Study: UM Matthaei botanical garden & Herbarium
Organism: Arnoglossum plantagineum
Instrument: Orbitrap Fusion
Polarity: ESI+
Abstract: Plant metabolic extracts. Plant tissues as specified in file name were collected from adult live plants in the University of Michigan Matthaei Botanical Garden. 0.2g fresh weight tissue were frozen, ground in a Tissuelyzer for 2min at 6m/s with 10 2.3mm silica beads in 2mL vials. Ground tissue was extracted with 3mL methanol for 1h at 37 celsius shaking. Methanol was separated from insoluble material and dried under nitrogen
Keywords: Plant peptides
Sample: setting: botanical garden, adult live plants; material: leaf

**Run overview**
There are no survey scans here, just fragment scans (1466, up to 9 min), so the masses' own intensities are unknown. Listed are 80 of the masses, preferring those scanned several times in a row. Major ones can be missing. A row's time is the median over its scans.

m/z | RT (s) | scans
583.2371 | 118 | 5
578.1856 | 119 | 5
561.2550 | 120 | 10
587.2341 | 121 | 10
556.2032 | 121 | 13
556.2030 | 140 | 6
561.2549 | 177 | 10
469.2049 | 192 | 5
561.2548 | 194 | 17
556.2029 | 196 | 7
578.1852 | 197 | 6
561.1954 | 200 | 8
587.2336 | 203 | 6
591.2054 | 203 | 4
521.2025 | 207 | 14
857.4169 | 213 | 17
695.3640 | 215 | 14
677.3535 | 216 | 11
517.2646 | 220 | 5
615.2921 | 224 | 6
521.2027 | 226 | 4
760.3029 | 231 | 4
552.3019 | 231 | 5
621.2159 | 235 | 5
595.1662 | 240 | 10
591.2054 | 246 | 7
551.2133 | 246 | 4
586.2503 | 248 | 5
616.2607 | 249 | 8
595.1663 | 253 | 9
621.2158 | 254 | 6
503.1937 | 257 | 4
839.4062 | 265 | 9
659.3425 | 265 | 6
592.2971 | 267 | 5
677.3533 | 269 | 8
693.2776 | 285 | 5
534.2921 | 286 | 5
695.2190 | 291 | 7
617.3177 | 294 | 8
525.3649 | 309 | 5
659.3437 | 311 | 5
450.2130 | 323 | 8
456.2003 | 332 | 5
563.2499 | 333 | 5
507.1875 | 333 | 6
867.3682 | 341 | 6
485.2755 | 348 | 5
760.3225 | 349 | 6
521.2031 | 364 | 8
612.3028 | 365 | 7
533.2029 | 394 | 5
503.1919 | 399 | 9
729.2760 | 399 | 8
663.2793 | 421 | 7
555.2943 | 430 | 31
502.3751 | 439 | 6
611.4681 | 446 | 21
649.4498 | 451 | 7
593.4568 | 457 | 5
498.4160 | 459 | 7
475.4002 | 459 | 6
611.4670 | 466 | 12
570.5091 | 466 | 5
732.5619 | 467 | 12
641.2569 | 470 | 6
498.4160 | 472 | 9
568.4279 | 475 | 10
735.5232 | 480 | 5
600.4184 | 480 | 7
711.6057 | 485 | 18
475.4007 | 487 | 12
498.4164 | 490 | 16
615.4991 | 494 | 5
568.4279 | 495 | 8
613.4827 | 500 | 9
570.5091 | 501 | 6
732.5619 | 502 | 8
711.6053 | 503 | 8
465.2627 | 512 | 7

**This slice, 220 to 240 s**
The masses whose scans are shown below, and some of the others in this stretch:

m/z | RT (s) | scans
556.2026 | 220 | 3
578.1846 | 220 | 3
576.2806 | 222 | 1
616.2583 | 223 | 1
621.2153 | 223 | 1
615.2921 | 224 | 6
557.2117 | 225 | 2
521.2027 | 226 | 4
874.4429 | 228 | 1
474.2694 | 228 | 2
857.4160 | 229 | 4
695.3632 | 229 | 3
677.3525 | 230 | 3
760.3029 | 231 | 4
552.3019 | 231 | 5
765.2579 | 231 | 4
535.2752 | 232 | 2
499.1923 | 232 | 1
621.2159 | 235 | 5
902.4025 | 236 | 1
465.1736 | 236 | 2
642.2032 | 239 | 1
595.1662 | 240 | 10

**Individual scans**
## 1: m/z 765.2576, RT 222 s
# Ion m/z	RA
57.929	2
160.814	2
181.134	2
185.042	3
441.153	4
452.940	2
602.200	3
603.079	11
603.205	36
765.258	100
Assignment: Tentatively Eleutheroside E, COc1cc(C2OCC3C(c4cc(OC)c(OC5OC(CO)C(O)C(O)C5O)c(OC)c4)OCC23)cc(OC)c1OC1OC(CO)C(O)C(O)C1O or a related isomer (C34H46O18, [M+Na]+). Confidence 0.53. Likely class: Lignan glycosides.
Assigned peaks: 185.042 = C6H10NaO5+; 441.153 = C22H26NaO8+; 603.205 = C28H36NaO13+; 765.258 = C34H46NaO18+ precursor

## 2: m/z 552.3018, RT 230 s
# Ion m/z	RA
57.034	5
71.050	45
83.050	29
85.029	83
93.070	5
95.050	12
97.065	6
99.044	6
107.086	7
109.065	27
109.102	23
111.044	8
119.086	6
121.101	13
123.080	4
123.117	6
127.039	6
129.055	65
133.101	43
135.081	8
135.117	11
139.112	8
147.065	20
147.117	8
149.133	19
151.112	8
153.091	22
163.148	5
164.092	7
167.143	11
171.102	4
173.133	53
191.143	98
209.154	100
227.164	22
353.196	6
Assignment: Level 3: related to the [M+NH4]+ ion of a known compound, CC(C=CC1(O)C(C)CC(=O)CC1(C)C)OC1OC(COC2OCC(O)C(O)C2O)C(O)C(O)C1O, with +CH2 (+14.0157 Da). Ion C25H46NO12+, neutral C25H42O12. The formula is firmer than the structure.
Assigned peaks: 57.034 = C3H5O+; 71.050 = C4H7O+; 83.050 = C5H7O+; 85.029 = C4H5O2+; 93.070 = C7H9+; 95.050 = C6H7O+; 97.065 = C6H9O+; 99.044 = C5H7O2+; 107.086 = C8H11+; 109.065 = C7H9O+; 109.102 = C8H13+; 111.044 = C6H7O2+; 121.101 = C9H13+; 123.080 = C8H11O+; 123.117 = C9H15+; 129.055 = C6H9O3+; 133.101 = C10H13+; 135.081 = C9H11O+; 135.117 = C10H15+; 139.112 = C9H15O+; 147.065 = C6H11O4+; 147.117 = C11H15+; 149.133 = C11H17+; 151.112 = C10H15O+; 153.091 = C9H13O2+; 163.148 = C12H19+; 173.133 = C13H17+; 191.143 = C13H19O+; 209.154 = C13H21O2+

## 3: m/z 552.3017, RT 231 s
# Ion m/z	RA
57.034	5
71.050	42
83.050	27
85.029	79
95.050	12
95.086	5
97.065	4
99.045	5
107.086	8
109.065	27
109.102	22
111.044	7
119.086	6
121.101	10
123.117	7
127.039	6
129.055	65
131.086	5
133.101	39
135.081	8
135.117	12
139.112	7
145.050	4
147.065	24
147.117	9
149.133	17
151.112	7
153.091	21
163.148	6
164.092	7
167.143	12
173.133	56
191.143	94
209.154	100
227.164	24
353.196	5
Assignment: Level 3: related to the [M+NH4]+ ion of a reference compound, CC(C=CC1(O)C(C)CC(=O)CC1(C)C)OC1OC(COC2OCC(O)C(O)C2O)C(O)C(O)C1O, with +CH2 (+14.0157 Da). That gives C25H42O12 ([M+NH4]+). The scaffold is a hypothesis.
Assigned peaks: 57.034 = C3H5O+; 71.050 = C4H7O+; 83.050 = C5H7O+; 85.029 = C4H5O2+; 95.050 = C6H7O+; 95.086 = C7H11+; 97.065 = C6H9O+; 99.045 = C5H7O2+; 107.086 = C8H11+; 109.065 = C7H9O+; 109.102 = C8H13+; 111.044 = C6H7O2+; 121.101 = C9H13+; 123.117 = C9H15+; 129.055 = C6H9O3+; 133.101 = C10H13+; 135.081 = C9H11O+; 135.117 = C10H15+; 139.112 = C9H15O+; 147.065 = C6H11O4+; 147.117 = C11H15+; 149.133 = C11H17+; 151.112 = C10H15O+; 153.091 = C9H13O2+; 163.148 = C12H19+; 173.133 = C13H17+; 191.143 = C13H19O+; 209.154 = C13H21O2+

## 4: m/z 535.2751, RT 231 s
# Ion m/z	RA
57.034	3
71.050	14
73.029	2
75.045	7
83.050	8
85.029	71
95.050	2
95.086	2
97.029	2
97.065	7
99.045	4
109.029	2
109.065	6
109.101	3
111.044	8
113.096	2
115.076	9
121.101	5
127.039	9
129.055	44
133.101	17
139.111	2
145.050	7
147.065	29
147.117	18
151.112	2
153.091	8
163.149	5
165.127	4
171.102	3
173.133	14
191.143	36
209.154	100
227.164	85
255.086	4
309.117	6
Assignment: Comes out with scan 2, and together they fit one molecule, C25H42O12, as [M+NH4]+ there and [M+H]+ here. That would make the ion C25H43O12+.
Assigned peaks: 71.050 = C4H7O+; 75.045 = C3H7O2+; 83.050 = C5H7O+; 85.029 = C4H5O2+; 97.065 = C6H9O+; 109.065 = C7H9O+; 111.044 = C6H7O2+; 115.076 = C6H11O2+; 121.101 = C9H13+; 127.039 = C6H7O3+; 129.055 = C6H9O3+; 133.101 = C10H13+; 145.050 = C6H9O4+; 147.065 = C6H11O4+; 147.117 = C11H15+; 153.091 = C9H13O2+; 163.149 = C12H19+; 173.133 = C13H17+; 191.143 = C13H19O+; 209.154 = C13H21O2+; 227.164 = C13H23O3+; 255.086 = C12H15O6+; 309.117 = C12H21O9+

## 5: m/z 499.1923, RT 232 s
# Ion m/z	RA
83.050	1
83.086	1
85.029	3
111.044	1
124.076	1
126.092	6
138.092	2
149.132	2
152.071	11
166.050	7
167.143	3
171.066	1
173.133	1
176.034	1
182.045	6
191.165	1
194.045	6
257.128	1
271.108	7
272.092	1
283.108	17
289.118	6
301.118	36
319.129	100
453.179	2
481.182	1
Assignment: Likely formula C22H30N2O11 ([M+H]+, ion C22H31N2O11+). Confidence 0.86.
Assigned peaks: 126.092 = C7H12NO+; 152.071 = C8H10NO2+; 166.050 = C8H8NO3+; 182.045 = C8H8NO4+; 194.045 = C9H8NO4+; 271.108 = C15H15N2O3+; 289.118 = C15H17N2O4+; 301.118 = C16H17N2O4+; 319.129 = C16H19N2O5+

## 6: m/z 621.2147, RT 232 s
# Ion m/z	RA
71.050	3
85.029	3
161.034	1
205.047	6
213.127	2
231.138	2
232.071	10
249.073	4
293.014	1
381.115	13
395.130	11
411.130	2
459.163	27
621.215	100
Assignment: Likely formula C28H38O14 ([M+Na]+, ion C28H38NaO14+). Confidence 0.98.
Assigned peaks: 71.050 = C4H7O+; 85.029 = C4H5O2+; 205.047 = C9H10NaO4+; 213.127 = C15H17O+; 231.138 = C15H19O2+; 232.071 = C11H13NaO4+•; 249.073 = C11H14NaO5+; 293.014 = C9H9O11+; 381.115 = C16H22NaO9+; 395.130 = C17H24NaO9+; 411.130 = C19H23O10+; 459.163 = C22H28NaO9+; 621.215 = C28H38NaO14+ precursor
Possible structures for C28H38O14 [M+Na]+ (probability): 44% COc1cc(C=CCO)cc(OC)c1OC(CO)C(O)c1cc(OC)c(OC2OC(CO)C(O)C(O)C2O)c(OC)c1; 4% COc1cc(C(O)C(COC2OC(CO)C(O)C(O)C2O)Oc2c(OC)cc(CC=CO)cc2OC)cc(OC)c1O; 4% COc1cc(OC(CO)C(O)c2cc(OC)c(OC3OC(CO)C(O)C(O)C3O)c(OC)c2)c(OC)cc1C=CCO; 48% something else

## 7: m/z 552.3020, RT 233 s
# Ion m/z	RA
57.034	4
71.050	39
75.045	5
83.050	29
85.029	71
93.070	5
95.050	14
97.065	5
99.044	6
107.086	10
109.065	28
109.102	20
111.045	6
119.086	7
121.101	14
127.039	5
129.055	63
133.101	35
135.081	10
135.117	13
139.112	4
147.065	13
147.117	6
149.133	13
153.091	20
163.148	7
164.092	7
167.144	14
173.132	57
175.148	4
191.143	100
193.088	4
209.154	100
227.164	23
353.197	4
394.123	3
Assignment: Likely formula C25H42O12 ([M+NH4]+, ion C25H46NO12+). Confidence 1.00.
Assigned peaks: 71.050 = C4H7O+; 75.045 = C3H7O2+; 83.050 = C5H7O+; 85.029 = C4H5O2+; 93.070 = C7H9+; 95.050 = C6H7O+; 97.065 = C6H9O+; 99.044 = C5H7O2+; 107.086 = C8H11+; 109.065 = C7H9O+; 109.102 = C8H13+; 111.045 = C6H7O2+; 119.086 = C9H11+; 121.101 = C9H13+; 127.039 = C6H7O3+; 129.055 = C6H9O3+; 133.101 = C10H13+; 135.081 = C9H11O+; 135.117 = C10H15+; 139.112 = C9H15O+; 147.065 = C6H11O4+; 147.117 = C11H15+; 149.133 = C11H17+; 153.091 = C9H13O2+; 163.148 = C12H19+; 164.092 = C6H14NO4+; 167.144 = C11H19O+; 173.132 = C13H17+; 175.148 = C13H19+; 191.143 = C13H19O+; 209.154 = C13H21O2+; 227.164 = C13H23O3+
Possible structures for C25H42O12 [M+NH4]+ (probability): 15% CC(C=CC1(O)C(C)CC(=O)CC1(C)C)OC1OC(COC2OC(C)C(O)C(O)C2O)C(O)C(O)C1O; 3% CC(O)C=CC12OC1(C)CC(OC1OC(COC3OC(C)C(O)C(O)C3O)C(O)C(O)C1O)CC2(C)C (in silico); 82% something else

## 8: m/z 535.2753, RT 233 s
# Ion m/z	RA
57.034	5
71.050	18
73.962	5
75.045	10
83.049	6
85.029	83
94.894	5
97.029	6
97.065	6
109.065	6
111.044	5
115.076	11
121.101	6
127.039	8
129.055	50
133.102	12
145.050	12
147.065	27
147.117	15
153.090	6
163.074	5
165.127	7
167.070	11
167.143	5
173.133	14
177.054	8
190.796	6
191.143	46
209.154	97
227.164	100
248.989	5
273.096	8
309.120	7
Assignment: Elutes with scan 2, and the two masses fit one molecule, C25H42O12, as [M+NH4]+ there and [M+H]+ here. That would make the ion C25H43O12+.
Assigned peaks: 57.034 = C3H5O+; 71.050 = C4H7O+; 75.045 = C3H7O2+; 83.049 = C5H7O+; 85.029 = C4H5O2+; 97.029 = C5H5O2+; 97.065 = C6H9O+; 109.065 = C7H9O+; 111.044 = C6H7O2+; 115.076 = C6H11O2+; 121.101 = C9H13+; 127.039 = C6H7O3+; 129.055 = C6H9O3+; 133.102 = C10H13+; 145.050 = C6H9O4+; 147.065 = C6H11O4+; 147.117 = C11H15+; 153.090 = C9H13O2+; 165.127 = C11H17O+; 167.070 = C9H11O3+; 167.143 = C11H19O+; 173.133 = C13H17+; 177.054 = C10H9O3+; 191.143 = C13H19O+; 209.154 = C13H21O2+; 227.164 = C13H23O3+; 248.989 = C7H5O10+; 309.120 = C12H21O9+

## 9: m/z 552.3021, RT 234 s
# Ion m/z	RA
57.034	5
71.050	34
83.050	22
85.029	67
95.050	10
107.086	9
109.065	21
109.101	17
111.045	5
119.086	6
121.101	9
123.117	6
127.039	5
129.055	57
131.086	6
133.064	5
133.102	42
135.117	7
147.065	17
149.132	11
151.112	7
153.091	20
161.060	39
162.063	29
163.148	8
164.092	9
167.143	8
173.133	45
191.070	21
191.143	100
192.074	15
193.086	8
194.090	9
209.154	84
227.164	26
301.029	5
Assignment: Likely formula C25H42O12 ([M+NH4]+, ion C25H46NO12+). Confidence 0.97.
Assigned peaks: 57.034 = C3H5O+; 71.050 = C4H7O+; 83.050 = C5H7O+; 85.029 = C4H5O2+; 95.050 = C6H7O+; 107.086 = C8H11+; 109.065 = C7H9O+; 109.101 = C8H13+; 111.045 = C6H7O2+; 119.086 = C9H11+; 121.101 = C9H13+; 123.117 = C9H15+; 127.039 = C6H7O3+; 129.055 = C6H9O3+; 131.086 = C10H11+; 133.064 = C9H9O+; 133.102 = C10H13+; 135.117 = C10H15+; 147.065 = C6H11O4+; 149.132 = C11H17+; 151.112 = C10H15O+; 153.091 = C9H13O2+; 161.060 = C10H9O2+; 163.148 = C12H19+; 164.092 = C6H14NO4+; 167.143 = C11H19O+; 173.133 = C13H17+; 191.070 = C11H11O3+; 191.143 = C13H19O+; 193.086 = C11H13O3+; 209.154 = C13H21O2+; 227.164 = C13H23O3+
Possible structures for C25H42O12 [M+NH4]+ (probability): 15% CC(C=CC1(O)C(C)CC(=O)CC1(C)C)OC1OC(COC2OC(C)C(O)C(O)C2O)C(O)C(O)C1O; 3% CC(O)C=CC12OC1(C)CC(OC1OC(COC3OC(C)C(O)C(O)C3O)C(O)C(O)C1O)CC2(C)C (in silico); 82% something else

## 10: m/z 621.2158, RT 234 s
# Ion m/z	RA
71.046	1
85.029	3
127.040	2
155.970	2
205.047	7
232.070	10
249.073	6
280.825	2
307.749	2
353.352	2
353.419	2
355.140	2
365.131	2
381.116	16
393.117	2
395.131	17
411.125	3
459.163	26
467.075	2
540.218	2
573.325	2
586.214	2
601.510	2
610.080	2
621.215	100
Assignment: Likely formula C28H38O14 ([M+Na]+, ion C28H38NaO14+). Confidence 0.96. Likely class: Lignan glycosides.
Assigned peaks: 85.029 = C4H5O2+; 127.040 = C6H7O3+; 205.047 = C9H10NaO4+; 232.070 = C11H13NaO4+•; 249.073 = C11H14NaO5+; 355.140 = C17H23O8+; 365.131 = C11H25O13+; 395.131 = C17H24NaO9+; 411.125 = C17H24NaO10+; 459.163 = C22H28NaO9+; 621.215 = C28H38NaO14+ precursor
Possible structures for C28H38O14 [M+Na]+ (probability): 44% COc1cc(C=CCO)cc(OC)c1OC(CO)C(O)c1cc(OC)c(OC2OC(CO)C(O)C(O)C2O)c(OC)c1; 4% COc1cc(C(O)C(COC2OC(CO)C(O)C(O)C2O)Oc2c(OC)cc(CC=CO)cc2OC)cc(OC)c1O; 4% COc1cc(OC(CO)C(O)c2cc(OC)c(OC3OC(CO)C(O)C(O)C3O)c(OC)c2)c(OC)cc1C=CCO; 48% something else

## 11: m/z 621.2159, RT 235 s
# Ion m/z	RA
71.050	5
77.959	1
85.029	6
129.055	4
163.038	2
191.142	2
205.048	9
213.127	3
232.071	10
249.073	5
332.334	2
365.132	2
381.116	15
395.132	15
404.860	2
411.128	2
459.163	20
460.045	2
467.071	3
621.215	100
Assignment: Likely formula C28H38O14 ([M+Na]+, ion C28H38NaO14+). Confidence 0.95.
Assigned peaks: 71.050 = C4H7O+; 85.029 = C4H5O2+; 129.055 = C6H9O3+; 163.038 = C9H7O3+; 205.048 = C9H10NaO4+; 213.127 = C15H17O+; 232.071 = C11H13NaO4+•; 249.073 = C11H14NaO5+; 381.116 = C16H22NaO9+; 395.132 = C17H24NaO9+; 459.163 = C22H28NaO9+; 621.215 = C28H38NaO14+ precursor
Possible structures for C28H38O14 [M+Na]+ (probability): 44% COc1cc(C=CCO)cc(OC)c1OC(CO)C(O)c1cc(OC)c(OC2OC(CO)C(O)C(O)C2O)c(OC)c1; 4% COc1cc(C(O)C(COC2OC(CO)C(O)C(O)C2O)Oc2c(OC)cc(CC=CO)cc2OC)cc(OC)c1O; 4% COc1cc(OC(CO)C(O)c2cc(OC)c(OC3OC(CO)C(O)C(O)C3O)c(OC)c2)c(OC)cc1C=CCO; 48% something else

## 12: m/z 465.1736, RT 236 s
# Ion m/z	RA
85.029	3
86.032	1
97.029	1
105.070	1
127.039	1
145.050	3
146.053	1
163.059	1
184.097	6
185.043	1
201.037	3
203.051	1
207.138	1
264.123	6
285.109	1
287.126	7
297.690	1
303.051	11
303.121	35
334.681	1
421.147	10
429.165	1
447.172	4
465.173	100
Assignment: Likely formula C21H30O10 ([M+Na]+, ion C21H30NaO10+). Confidence 0.98.
Assigned peaks: 85.029 = C4H5O2+; 145.050 = C6H9O4+; 201.037 = C6H10NaO6+; 287.126 = C15H20NaO4+; 303.121 = C15H20NaO5+; 421.147 = C19H26NaO9+; 465.173 = C21H30NaO10+ precursor

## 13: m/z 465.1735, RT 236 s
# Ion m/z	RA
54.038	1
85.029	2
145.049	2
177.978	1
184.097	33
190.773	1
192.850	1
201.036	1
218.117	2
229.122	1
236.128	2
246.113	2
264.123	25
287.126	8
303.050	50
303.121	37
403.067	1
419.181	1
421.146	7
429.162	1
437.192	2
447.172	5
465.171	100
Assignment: Likely formula C21H30O10 ([M+Na]+, ion C21H30NaO10+).

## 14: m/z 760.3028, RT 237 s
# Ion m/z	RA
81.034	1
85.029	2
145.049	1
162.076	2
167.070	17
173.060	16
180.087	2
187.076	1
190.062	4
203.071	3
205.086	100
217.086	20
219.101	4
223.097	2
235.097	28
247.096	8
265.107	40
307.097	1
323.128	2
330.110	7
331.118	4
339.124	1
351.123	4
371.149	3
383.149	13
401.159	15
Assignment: This mass peaks at the same time as that of scan 1, and together they fit one molecule, C34H46O18, as [M+Na]+ there and [M+NH4]+ here. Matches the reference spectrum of Eleutheroside E. Formula C34H46O18, ion [M+NH4]+, structure COc1cc(C2OCC3C(c4cc(OC)c(OC5OC(CO)C(O)C(O)C5O)c(OC)c4)OCC23)cc(OC)c1OC1OC(CO)C(O)C(O)C1O. No standard was run, so an isomer is possible.
Assigned peaks: 167.070 = C9H11O3+; 173.060 = C11H9O2+; 203.071 = C12H11O3+; 205.086 = C12H13O3+; 217.086 = C13H13O3+; 219.101 = C13H15O3+; 235.097 = C13H15O4+; 247.096 = C14H15O4+; 265.107 = C14H17O5+; 323.128 = C20H19O4+; 331.118 = C18H19O6+; 351.123 = C21H19O5+; 371.149 = C21H23O6+; 383.149 = C22H23O6+; 401.159 = C22H25O7+

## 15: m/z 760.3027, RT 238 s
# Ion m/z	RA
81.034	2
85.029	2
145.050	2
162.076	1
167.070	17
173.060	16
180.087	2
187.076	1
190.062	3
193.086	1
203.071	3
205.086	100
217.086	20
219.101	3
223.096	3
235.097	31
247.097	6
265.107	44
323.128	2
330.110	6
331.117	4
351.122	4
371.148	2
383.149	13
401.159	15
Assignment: This mass peaks at the same time as that of scan 1, and together they fit one molecule, C34H46O18, as [M+Na]+ there and [M+NH4]+ here. C34H46O18, seen as [M+NH4]+. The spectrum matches Eleutheroside E, COc1cc(C2OCC3C(c4cc(OC)c(OC5OC(CO)C(O)C(O)C5O)c(OC)c4)OCC23)cc(OC)c1OC1OC(CO)C(O)C(O)C1O (MSI level 2). A positional isomer or stereoisomer could give the same spectrum.
Assigned peaks: 167.070 = C9H11O3+; 173.060 = C11H9O2+; 203.071 = C12H11O3+; 205.086 = C12H13O3+; 217.086 = C13H13O3+; 219.101 = C13H15O3+; 235.097 = C13H15O4+; 247.097 = C14H15O4+; 265.107 = C14H17O5+; 323.128 = C20H19O4+; 331.117 = C18H19O6+; 351.122 = C21H19O5+; 371.148 = C21H23O6+; 383.149 = C22H23O6+; 401.159 = C22H25O7+

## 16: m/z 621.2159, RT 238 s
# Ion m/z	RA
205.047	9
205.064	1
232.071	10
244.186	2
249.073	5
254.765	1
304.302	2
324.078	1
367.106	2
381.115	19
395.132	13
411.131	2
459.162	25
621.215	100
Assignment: Likely formula C28H38O14 ([M+Na]+, ion C28H38NaO14+). Confidence 0.99.
Assigned peaks: 205.047 = C9H10NaO4+; 232.071 = C11H13NaO4+•; 249.073 = C11H14NaO5+; 381.115 = C16H22NaO9+; 395.132 = C17H24NaO9+; 411.131 = C19H23O10+; 459.162 = C22H28NaO9+; 621.215 = C28H38NaO14+ precursor
Possible structures for C28H38O14 [M+Na]+ (probability): 44% COc1cc(C=CCO)cc(OC)c1OC(CO)C(O)c1cc(OC)c(OC2OC(CO)C(O)C(O)C2O)c(OC)c1; 4% COc1cc(C(O)C(COC2OC(CO)C(O)C(O)C2O)Oc2c(OC)cc(CC=CO)cc2OC)cc(OC)c1O; 4% COc1cc(OC(CO)C(O)c2cc(OC)c(OC3OC(CO)C(O)C(O)C3O)c(OC)c2)c(OC)cc1C=CCO; 48% something else

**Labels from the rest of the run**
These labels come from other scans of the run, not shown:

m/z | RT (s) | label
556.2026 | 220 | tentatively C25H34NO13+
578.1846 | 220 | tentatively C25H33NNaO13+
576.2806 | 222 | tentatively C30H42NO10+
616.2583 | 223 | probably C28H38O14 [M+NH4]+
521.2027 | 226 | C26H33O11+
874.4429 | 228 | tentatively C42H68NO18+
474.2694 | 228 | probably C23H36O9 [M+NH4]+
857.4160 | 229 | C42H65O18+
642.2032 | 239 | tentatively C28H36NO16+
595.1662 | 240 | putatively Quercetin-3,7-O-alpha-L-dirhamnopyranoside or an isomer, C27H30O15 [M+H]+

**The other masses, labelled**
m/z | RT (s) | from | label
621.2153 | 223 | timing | probably [M+Na]+ of the molecule that gives 616.2583 (C28H38O14)
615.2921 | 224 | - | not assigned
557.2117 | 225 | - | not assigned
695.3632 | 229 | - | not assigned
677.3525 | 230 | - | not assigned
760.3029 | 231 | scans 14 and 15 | putatively Eleutheroside E or an isomer, C34H46O18 [M+NH4]+
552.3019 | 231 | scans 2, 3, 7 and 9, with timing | probably [M+NH4]+ of the molecule that gives 535.2752 (C25H42O12)
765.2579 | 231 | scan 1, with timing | probably [M+Na]+ of the molecule that gives 760.3029 (putatively Eleutheroside E or an isomer)
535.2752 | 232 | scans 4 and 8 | probably C25H42O12 [M+H]+
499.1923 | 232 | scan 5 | probably C22H30N2O11 [M+H]+
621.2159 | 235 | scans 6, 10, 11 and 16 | probably C28H38O14 [M+Na]+
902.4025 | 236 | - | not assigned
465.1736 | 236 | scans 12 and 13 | probably C21H30O10 [M+Na]+

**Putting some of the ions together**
- At 223 s, 2 masses probably come from one molecule, C28H38O14: 616.2583 [M+NH4]+ and 621.2153 [M+Na]+.
- At 231 s, 2 masses probably come from one molecule, putatively Eleutheroside E or an isomer (C34H46O18): 760.3029 [M+NH4]+ and 765.2579 [M+Na]+.
- At 232 s, 2 masses probably come from one molecule, C25H42O12: 535.2752 [M+H]+ and 552.3019 [M+NH4]+.